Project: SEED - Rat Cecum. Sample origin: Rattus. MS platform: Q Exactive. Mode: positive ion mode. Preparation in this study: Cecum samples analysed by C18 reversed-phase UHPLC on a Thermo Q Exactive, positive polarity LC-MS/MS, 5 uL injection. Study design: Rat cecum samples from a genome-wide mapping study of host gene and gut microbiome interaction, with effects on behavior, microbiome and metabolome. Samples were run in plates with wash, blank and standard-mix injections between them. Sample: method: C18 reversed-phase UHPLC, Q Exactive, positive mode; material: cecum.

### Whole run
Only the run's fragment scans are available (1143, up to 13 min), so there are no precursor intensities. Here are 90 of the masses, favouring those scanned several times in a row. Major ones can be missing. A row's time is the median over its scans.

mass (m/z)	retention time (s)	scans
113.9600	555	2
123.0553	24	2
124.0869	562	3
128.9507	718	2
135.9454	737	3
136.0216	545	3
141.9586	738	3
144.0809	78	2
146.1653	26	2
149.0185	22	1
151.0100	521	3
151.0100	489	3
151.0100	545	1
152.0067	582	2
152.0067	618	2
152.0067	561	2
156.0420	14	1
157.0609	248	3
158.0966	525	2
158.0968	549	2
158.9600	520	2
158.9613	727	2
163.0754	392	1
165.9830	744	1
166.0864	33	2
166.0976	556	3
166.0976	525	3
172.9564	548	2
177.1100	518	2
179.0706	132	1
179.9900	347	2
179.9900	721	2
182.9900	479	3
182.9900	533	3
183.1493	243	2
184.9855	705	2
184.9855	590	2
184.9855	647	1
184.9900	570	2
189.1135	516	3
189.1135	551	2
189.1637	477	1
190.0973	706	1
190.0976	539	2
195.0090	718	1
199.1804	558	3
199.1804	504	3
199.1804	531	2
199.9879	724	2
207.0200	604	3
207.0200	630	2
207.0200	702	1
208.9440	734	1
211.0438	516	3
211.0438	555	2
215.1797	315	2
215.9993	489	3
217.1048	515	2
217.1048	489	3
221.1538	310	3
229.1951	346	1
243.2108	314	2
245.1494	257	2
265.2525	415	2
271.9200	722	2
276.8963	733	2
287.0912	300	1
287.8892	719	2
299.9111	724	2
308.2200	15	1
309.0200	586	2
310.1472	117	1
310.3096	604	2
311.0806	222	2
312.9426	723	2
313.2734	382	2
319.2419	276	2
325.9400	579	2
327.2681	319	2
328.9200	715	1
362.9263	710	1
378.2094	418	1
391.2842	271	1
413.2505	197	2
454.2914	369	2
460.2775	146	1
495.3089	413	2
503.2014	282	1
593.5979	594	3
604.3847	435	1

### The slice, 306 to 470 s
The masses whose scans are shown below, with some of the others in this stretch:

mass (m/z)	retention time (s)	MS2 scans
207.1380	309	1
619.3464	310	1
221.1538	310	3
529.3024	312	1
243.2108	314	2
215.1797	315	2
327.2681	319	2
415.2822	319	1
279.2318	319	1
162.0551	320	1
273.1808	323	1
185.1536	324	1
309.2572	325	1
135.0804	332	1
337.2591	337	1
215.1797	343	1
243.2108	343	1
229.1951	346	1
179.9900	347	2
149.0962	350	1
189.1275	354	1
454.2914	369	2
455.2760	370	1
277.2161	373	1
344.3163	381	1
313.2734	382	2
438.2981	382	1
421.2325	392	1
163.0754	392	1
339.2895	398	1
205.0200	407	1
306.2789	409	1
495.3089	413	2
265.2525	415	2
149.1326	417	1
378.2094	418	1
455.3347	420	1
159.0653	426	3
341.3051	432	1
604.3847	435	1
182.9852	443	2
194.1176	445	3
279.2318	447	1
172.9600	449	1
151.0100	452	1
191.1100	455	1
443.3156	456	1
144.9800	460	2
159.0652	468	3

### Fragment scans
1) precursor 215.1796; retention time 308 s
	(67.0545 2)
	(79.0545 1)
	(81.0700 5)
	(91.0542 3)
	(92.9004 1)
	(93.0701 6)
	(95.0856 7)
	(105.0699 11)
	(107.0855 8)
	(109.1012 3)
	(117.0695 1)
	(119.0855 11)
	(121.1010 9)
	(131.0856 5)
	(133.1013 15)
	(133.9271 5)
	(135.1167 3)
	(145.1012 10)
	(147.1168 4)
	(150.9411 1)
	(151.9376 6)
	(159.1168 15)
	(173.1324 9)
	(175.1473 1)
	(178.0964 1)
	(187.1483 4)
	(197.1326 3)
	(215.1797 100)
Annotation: The ion is C16H23+.
Annotated peaks:
- m/z 67.0545 C5H7+ loss of C11H16
- m/z 79.0545 C6H7+ loss of C10H16
- m/z 81.0700 C6H9+ loss of C10H14
- m/z 91.0542 C7H7+ loss of C9H16
- m/z 93.0701 C7H9+ loss of C9H14
- m/z 95.0856 C7H11+ loss of C9H12
- m/z 105.0699 C8H9+ loss of C8H14
- m/z 107.0855 C8H11+ loss of C8H12
- m/z 109.1012 C8H13+ loss of C8H10
- m/z 117.0695 C9H9+ loss of C7H14
- m/z 119.0855 C9H11+ loss of C7H12
- m/z 121.1010 C9H13+ loss of C7H10
- m/z 131.0856 C10H11+ loss of C6H12
- m/z 133.1013 C10H13+ loss of C6H10
- m/z 135.1167 C10H15+ loss of C6H8
- m/z 145.1012 C11H13+ loss of C5H10
- m/z 147.1168 C11H15+ loss of C5H8
- m/z 159.1168 C12H15+ loss of C4H8
- m/z 173.1324 C13H17+ loss of C3H6
- m/z 175.1473 C13H19+ loss of C3H4
- m/z 187.1483 C14H19+ loss of C2H4
- m/z 215.1797 precursor

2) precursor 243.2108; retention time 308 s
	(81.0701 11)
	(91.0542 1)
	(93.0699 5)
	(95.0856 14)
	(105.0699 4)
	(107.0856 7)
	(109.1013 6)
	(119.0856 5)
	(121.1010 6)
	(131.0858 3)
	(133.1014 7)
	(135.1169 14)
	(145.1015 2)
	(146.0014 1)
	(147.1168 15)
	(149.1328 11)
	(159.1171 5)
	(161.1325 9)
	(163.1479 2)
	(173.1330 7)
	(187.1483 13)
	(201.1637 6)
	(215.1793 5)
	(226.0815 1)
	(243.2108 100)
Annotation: The ion is C18H27+.
Annotated peaks:
- m/z 81.0701 C6H9+ loss of C12H18
- m/z 91.0542 C7H7+ loss of C11H20
- m/z 93.0699 C7H9+ loss of C11H18
- m/z 95.0856 C7H11+ loss of C11H16
- m/z 105.0699 C8H9+ loss of C10H18
- m/z 107.0856 C8H11+ loss of C10H16
- m/z 109.1013 C8H13+ loss of C10H14
- m/z 119.0856 C9H11+ loss of C9H16
- m/z 121.1010 C9H13+ loss of C9H14
- m/z 131.0858 C10H11+ loss of C8H16
- m/z 133.1014 C10H13+ loss of C8H14
- m/z 135.1169 C10H15+ loss of C8H12
- m/z 145.1015 C11H13+ loss of C7H14
- m/z 147.1168 C11H15+ loss of C7H12
- m/z 149.1328 C11H17+ loss of C7H10
- m/z 159.1171 C12H15+ loss of C6H12
- m/z 161.1325 C12H17+ loss of C6H10
- m/z 163.1479 C12H19+ loss of C6H8
- m/z 173.1330 C13H17+ loss of C5H10
- m/z 187.1483 C14H19+ loss of C4H8
- m/z 201.1637 C15H21+ loss of C3H6
- m/z 215.1793 C16H23+ loss of C2H4
- m/z 243.2108 precursor

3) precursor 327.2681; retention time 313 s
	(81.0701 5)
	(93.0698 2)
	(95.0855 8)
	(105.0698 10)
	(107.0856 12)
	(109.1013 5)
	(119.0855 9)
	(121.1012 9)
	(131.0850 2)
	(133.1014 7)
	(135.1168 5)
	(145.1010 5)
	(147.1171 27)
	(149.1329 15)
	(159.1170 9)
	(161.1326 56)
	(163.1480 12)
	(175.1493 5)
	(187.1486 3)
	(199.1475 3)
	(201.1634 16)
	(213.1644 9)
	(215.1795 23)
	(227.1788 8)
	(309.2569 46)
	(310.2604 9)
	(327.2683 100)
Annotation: The ion is C23H35O+.
Possible structures for C23H34O [M+H]+ (probability):
- C=C1C=CCC23CCC4C(CCC5CC(O)CCC54C)C2CCC13, p=7%
- C#CC(C)C1CCC2C3CC=C4CC(O)CCC4(C)C3CCC12C, p=6%
- CC1CC(O)CC2CCC3=C4CCC5CCCCC5C4=CCC3C12, p=3%
- not listed, p=84%
Annotated peaks:
- m/z 81.0701 C6H9+
- m/z 93.0698 C7H9+
- m/z 95.0855 C7H11+
- m/z 105.0698 C8H9+
- m/z 107.0856 C8H11+
- m/z 109.1013 C8H13+
- m/z 119.0855 C9H11+
- m/z 121.1012 C9H13+
- m/z 131.0850 C10H11+ loss of C13H24O
- m/z 133.1014 C10H13+ loss of C13H22O
- m/z 135.1168 C10H15+ loss of C13H20O
- m/z 145.1010 C11H13+ loss of C12H22O
- m/z 147.1171 C11H15+ loss of C12H20O
- m/z 149.1329 C11H17+ loss of C12H18O
- m/z 159.1170 C12H15+ loss of C11H20O
- m/z 161.1326 C12H17+ loss of C11H18O
- m/z 163.1480 C12H19+ loss of C11H16O
- m/z 187.1486 C14H19+ loss of C9H16O
- m/z 199.1475 C15H19+ loss of C8H16O
- m/z 201.1634 C15H21+ loss of C8H14O
- m/z 213.1644 C16H21+ loss of C7H14O
- m/z 215.1795 C16H23+ loss of C7H12O
- m/z 227.1788 C17H23+ loss of C6H12O
- m/z 309.2569 C23H33+ loss of H2O
- m/z 327.2683 precursor

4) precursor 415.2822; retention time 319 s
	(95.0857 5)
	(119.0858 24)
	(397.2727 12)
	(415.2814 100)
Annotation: Likely formula C24H40O4 ([M+Na]+, ion C24H40NaO4+).
Possible structures for C24H40O4 [M+Na]+ (probability):
- Deoxycholic acid, CC(CCC(=O)O)C1CCC2C3CCC4CC(O)CCC4(C)C3CC(O)C12C, p=18%
- Hyodeoxycholic acid, CC(CCC(=O)O)C1CCC2C3CC(O)C4CC(O)CCC4(C)C3CCC12C, p=7%
- Isodeoxycholic acid, CC(CCC(=O)O)C1CCC2C3C(O)CC4CCCCC4(C)C3CC(O)C12C, p=6%
- CCCCC1(C(O)C=CC2CCC(=O)C2CCCCCCCC(=O)O)CCC1, p=5%
- not listed, p=64%
Annotated peaks:
- m/z 95.0857 C7H11+
- m/z 119.0858 C9H11+
- m/z 397.2727 C24H38NaO3+ loss of H2O
- m/z 415.2814 precursor

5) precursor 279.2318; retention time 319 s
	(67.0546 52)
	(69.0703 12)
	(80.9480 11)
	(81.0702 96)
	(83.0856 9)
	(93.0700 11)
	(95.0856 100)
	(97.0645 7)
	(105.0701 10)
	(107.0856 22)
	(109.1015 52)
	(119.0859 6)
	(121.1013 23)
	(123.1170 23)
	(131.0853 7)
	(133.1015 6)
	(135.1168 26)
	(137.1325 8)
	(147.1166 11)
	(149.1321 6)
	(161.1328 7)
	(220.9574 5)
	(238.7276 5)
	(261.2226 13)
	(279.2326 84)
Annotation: The ion is C18H31O2+.
Annotated peaks:
- m/z 67.0546 C5H7+
- m/z 69.0703 C5H9+
- m/z 81.0702 C6H9+ loss of C12H22O2
- m/z 83.0856 C6H11+ loss of C12H20O2
- m/z 93.0700 C7H9+ loss of C11H22O2
- m/z 95.0856 C7H11+ loss of C11H20O2
- m/z 97.0645 C6H9O+ loss of C12H22O
- m/z 105.0701 C8H9+ loss of C10H22O2
- m/z 107.0856 C8H11+ loss of C10H20O2
- m/z 109.1015 C8H13+ loss of C10H18O2
- m/z 119.0859 C9H11+ loss of C9H20O2
- m/z 121.1013 C9H13+ loss of C9H18O2
- m/z 123.1170 C9H15+ loss of C9H16O2
- m/z 131.0853 C10H11+
- m/z 133.1015 C10H13+ loss of C8H18O2
- m/z 135.1168 C10H15+ loss of C8H16O2
- m/z 137.1325 C10H17+ loss of C8H14O2
- m/z 147.1166 C11H15+ loss of C7H16O2
- m/z 149.1321 C11H17+ loss of C7H14O2
- m/z 161.1328 C12H17+ loss of C6H14O2
- m/z 279.2326 precursor

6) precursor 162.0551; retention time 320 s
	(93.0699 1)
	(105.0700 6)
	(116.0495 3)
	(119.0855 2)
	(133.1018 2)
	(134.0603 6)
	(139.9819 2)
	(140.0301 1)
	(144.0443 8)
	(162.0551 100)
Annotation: Likely formula C9H7NO2 ([M+H]+, ion C9H8NO2+).
Possible structures for C9H7NO2 [M+H]+ (probability):
- 3-hydroxy-1H-quinolin-2-one, O=c1[nH]c2ccccc2cc1O, p=9%
- 2,8-Quinolinediol, O=c1ccc2cccc(O)c2[nH]1, p=7%
- quinoline-2,6-diol, Oc1ccc2nc(O)ccc2c1, p=6%
- 2,4-Quinolinediol, Oc1cc(O)c2ccccc2n1, p=5%
- not listed, p=73%
Annotated peaks:
- m/z 116.0495 C8H6N+ loss of CH2O2
- m/z 134.0603 C8H8NO+ loss of CO
- m/z 144.0443 C9H6NO+ loss of H2O
- m/z 162.0551 precursor

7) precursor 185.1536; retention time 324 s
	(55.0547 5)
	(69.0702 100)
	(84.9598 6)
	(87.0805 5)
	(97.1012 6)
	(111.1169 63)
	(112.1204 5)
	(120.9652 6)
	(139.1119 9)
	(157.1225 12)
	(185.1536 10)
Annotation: The ion is C11H21O2+.
Annotated peaks:
- m/z 55.0547 C4H7+ loss of C7H14O2
- m/z 69.0702 C5H9+ loss of C6H12O2
- m/z 87.0805 C5H11O+ loss of C6H10O
- m/z 97.1012 C7H13+ loss of C4H8O2
- m/z 111.1169 C8H15+ loss of C3H6O2
- m/z 139.1119 C9H15O+ loss of C2H6O
- m/z 157.1225 C9H17O2+ loss of C2H4
- m/z 185.1536 precursor

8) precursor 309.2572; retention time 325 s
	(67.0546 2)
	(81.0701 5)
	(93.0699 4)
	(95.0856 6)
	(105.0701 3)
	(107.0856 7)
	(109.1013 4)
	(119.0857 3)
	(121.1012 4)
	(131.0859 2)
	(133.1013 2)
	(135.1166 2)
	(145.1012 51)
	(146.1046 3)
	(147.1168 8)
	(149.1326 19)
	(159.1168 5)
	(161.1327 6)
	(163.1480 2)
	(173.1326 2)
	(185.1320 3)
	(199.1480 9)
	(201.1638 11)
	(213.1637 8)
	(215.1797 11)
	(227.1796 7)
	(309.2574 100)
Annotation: The ion is C23H33+. May be an in-source fragment.
Annotated peaks:
- m/z 67.0546 C5H7+
- m/z 81.0701 C6H9+
- m/z 93.0699 C7H9+
- m/z 95.0856 C7H11+
- m/z 105.0701 C8H9+
- m/z 107.0856 C8H11+
- m/z 109.1013 C8H13+
- m/z 119.0857 C9H11+ loss of C14H22
- m/z 121.1012 C9H13+ loss of C14H20
- m/z 131.0859 C10H11+ loss of C13H22
- m/z 133.1013 C10H13+ loss of C13H20
- m/z 135.1166 C10H15+ loss of C13H18
- m/z 145.1012 C11H13+ loss of C12H20
- m/z 147.1168 C11H15+ loss of C12H18
- m/z 149.1326 C11H17+ loss of C12H16
- m/z 159.1168 C12H15+ loss of C11H18
- m/z 161.1327 C12H17+ loss of C11H16
- m/z 163.1480 C12H19+ loss of C11H14
- m/z 173.1326 C13H17+ loss of C10H16
- m/z 185.1320 C14H17+ loss of C9H16
- m/z 199.1480 C15H19+ loss of C8H14
- m/z 201.1638 C15H21+ loss of C8H12
- m/z 213.1637 C16H21+ loss of C7H12
- m/z 215.1797 C16H23+ loss of C7H10
- m/z 227.1796 C17H23+ loss of C6H10
- m/z 309.2574 precursor

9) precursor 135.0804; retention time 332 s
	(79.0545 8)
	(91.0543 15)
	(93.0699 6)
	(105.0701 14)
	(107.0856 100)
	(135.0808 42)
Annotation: The ion is C9H11O+.
Annotated peaks:
- m/z 79.0545 C6H7+ loss of C3H4O
- m/z 91.0543 C7H7+ loss of C2H4O
- m/z 93.0699 C7H9+ loss of C2H2O
- m/z 105.0701 C8H9+ loss of CH2O
- m/z 107.0856 C8H11+ loss of CO
- m/z 135.0808 precursor

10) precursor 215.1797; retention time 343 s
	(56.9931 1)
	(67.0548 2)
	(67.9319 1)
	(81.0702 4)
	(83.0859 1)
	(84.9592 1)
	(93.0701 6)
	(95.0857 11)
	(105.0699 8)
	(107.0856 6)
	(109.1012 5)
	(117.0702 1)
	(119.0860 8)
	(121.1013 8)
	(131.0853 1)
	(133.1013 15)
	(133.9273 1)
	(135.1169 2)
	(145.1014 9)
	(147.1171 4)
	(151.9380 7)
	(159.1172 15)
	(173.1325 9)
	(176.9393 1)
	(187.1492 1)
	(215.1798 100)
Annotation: The ion is C16H23+.
Annotated peaks:
- m/z 67.0548 C5H7+ loss of C11H16
- m/z 81.0702 C6H9+ loss of C10H14
- m/z 83.0859 C6H11+ loss of C10H12
- m/z 93.0701 C7H9+ loss of C9H14
- m/z 95.0857 C7H11+ loss of C9H12
- m/z 105.0699 C8H9+ loss of C8H14
- m/z 107.0856 C8H11+ loss of C8H12
- m/z 109.1012 C8H13+ loss of C8H10
- m/z 117.0702 C9H9+ loss of C7H14
- m/z 119.0860 C9H11+ loss of C7H12
- m/z 121.1013 C9H13+ loss of C7H10
- m/z 131.0853 C10H11+ loss of C6H12
- m/z 133.1013 C10H13+ loss of C6H10
- m/z 135.1169 C10H15+ loss of C6H8
- m/z 145.1014 C11H13+ loss of C5H10
- m/z 147.1171 C11H15+ loss of C5H8
- m/z 159.1172 C12H15+ loss of C4H8
- m/z 173.1325 C13H17+ loss of C3H6
- m/z 215.1798 precursor

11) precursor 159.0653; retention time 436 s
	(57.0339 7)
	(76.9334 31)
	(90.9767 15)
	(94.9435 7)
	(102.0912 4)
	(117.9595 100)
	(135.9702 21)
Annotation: Likely inorganic or metal-containing ion.

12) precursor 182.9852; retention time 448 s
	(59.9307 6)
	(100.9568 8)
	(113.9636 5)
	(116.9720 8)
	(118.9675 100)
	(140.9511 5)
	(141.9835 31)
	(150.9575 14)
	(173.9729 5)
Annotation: Likely inorganic or metal-containing ion.

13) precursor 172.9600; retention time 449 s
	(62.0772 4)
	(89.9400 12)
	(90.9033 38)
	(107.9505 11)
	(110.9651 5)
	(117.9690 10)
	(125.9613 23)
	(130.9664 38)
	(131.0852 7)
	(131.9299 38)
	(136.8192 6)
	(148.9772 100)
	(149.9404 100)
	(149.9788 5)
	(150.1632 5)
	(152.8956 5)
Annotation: Likely inorganic or metal-containing ion.

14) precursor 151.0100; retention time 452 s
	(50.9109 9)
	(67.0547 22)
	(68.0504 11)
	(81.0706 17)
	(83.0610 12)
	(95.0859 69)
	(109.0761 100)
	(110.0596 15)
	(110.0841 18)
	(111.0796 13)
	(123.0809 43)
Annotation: Not annotated.

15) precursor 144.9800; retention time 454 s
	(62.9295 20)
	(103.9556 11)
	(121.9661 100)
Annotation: Likely inorganic or metal-containing ion. This scan alone may not settle the call.

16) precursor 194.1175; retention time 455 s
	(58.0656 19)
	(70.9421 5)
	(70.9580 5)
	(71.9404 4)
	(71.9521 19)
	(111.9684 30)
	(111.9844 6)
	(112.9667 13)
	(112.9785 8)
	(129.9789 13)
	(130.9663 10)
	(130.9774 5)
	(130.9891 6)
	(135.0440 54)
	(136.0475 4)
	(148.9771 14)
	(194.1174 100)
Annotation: Likely formula C11H16NO2 ([M]+, ion C11H16NO2+).

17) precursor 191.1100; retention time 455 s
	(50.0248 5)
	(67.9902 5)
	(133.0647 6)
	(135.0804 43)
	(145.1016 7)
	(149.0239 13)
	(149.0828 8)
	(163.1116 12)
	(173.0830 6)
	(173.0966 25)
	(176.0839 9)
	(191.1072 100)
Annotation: Unassigned.

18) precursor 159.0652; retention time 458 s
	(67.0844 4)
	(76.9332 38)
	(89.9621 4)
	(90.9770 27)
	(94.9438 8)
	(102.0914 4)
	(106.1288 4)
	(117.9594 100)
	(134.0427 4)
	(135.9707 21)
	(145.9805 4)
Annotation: Likely inorganic or metal-containing ion.

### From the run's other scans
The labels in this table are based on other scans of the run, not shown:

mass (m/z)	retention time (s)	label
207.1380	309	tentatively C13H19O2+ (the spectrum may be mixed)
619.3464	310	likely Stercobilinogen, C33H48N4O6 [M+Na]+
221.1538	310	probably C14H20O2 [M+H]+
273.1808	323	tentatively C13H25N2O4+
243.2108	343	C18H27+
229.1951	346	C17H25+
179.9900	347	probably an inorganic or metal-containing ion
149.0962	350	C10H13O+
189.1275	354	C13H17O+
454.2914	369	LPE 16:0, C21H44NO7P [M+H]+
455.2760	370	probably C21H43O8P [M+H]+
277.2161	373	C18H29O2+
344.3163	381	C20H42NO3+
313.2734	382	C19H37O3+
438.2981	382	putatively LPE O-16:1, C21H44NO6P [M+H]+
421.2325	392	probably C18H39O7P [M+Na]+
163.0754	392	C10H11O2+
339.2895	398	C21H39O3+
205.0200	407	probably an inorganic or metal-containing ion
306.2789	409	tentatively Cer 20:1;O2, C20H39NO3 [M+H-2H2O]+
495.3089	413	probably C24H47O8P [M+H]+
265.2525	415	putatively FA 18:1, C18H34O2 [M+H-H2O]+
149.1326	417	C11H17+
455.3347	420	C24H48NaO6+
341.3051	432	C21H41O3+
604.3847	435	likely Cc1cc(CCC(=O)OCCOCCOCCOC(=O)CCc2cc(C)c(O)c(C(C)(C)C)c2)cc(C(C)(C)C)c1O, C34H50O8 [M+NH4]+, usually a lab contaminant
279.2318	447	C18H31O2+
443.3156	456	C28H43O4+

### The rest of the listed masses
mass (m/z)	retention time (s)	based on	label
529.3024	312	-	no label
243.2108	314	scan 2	C18H27+
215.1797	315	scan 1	C16H23+
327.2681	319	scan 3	C23H35O+
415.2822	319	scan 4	probably C24H40O4 [M+Na]+
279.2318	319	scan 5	C18H31O2+
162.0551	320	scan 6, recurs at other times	probably C9H7NO2 [M+H]+ (perhaps background, or a peak's tail)
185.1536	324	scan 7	C11H21O2+
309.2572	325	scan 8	probably C23H33+
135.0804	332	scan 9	C9H11O+
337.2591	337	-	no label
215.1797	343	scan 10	C16H23+
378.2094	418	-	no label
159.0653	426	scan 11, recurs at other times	probably an inorganic or metal-containing ion (perhaps background, or a peak's tail)
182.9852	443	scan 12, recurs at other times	probably an inorganic or metal-containing ion (perhaps background, or a peak's tail)
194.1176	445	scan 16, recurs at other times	probably C11H16NO2 [M]+ (perhaps background, or a peak's tail)
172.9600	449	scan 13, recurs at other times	probably an inorganic or metal-containing ion (perhaps background, or a peak's tail)
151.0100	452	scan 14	no label
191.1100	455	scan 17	no label
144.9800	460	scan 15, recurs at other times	probably an inorganic or metal-containing ion (perhaps background, or a peak's tail)
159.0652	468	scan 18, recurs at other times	probably an inorganic or metal-containing ion (perhaps background, or a peak's tail)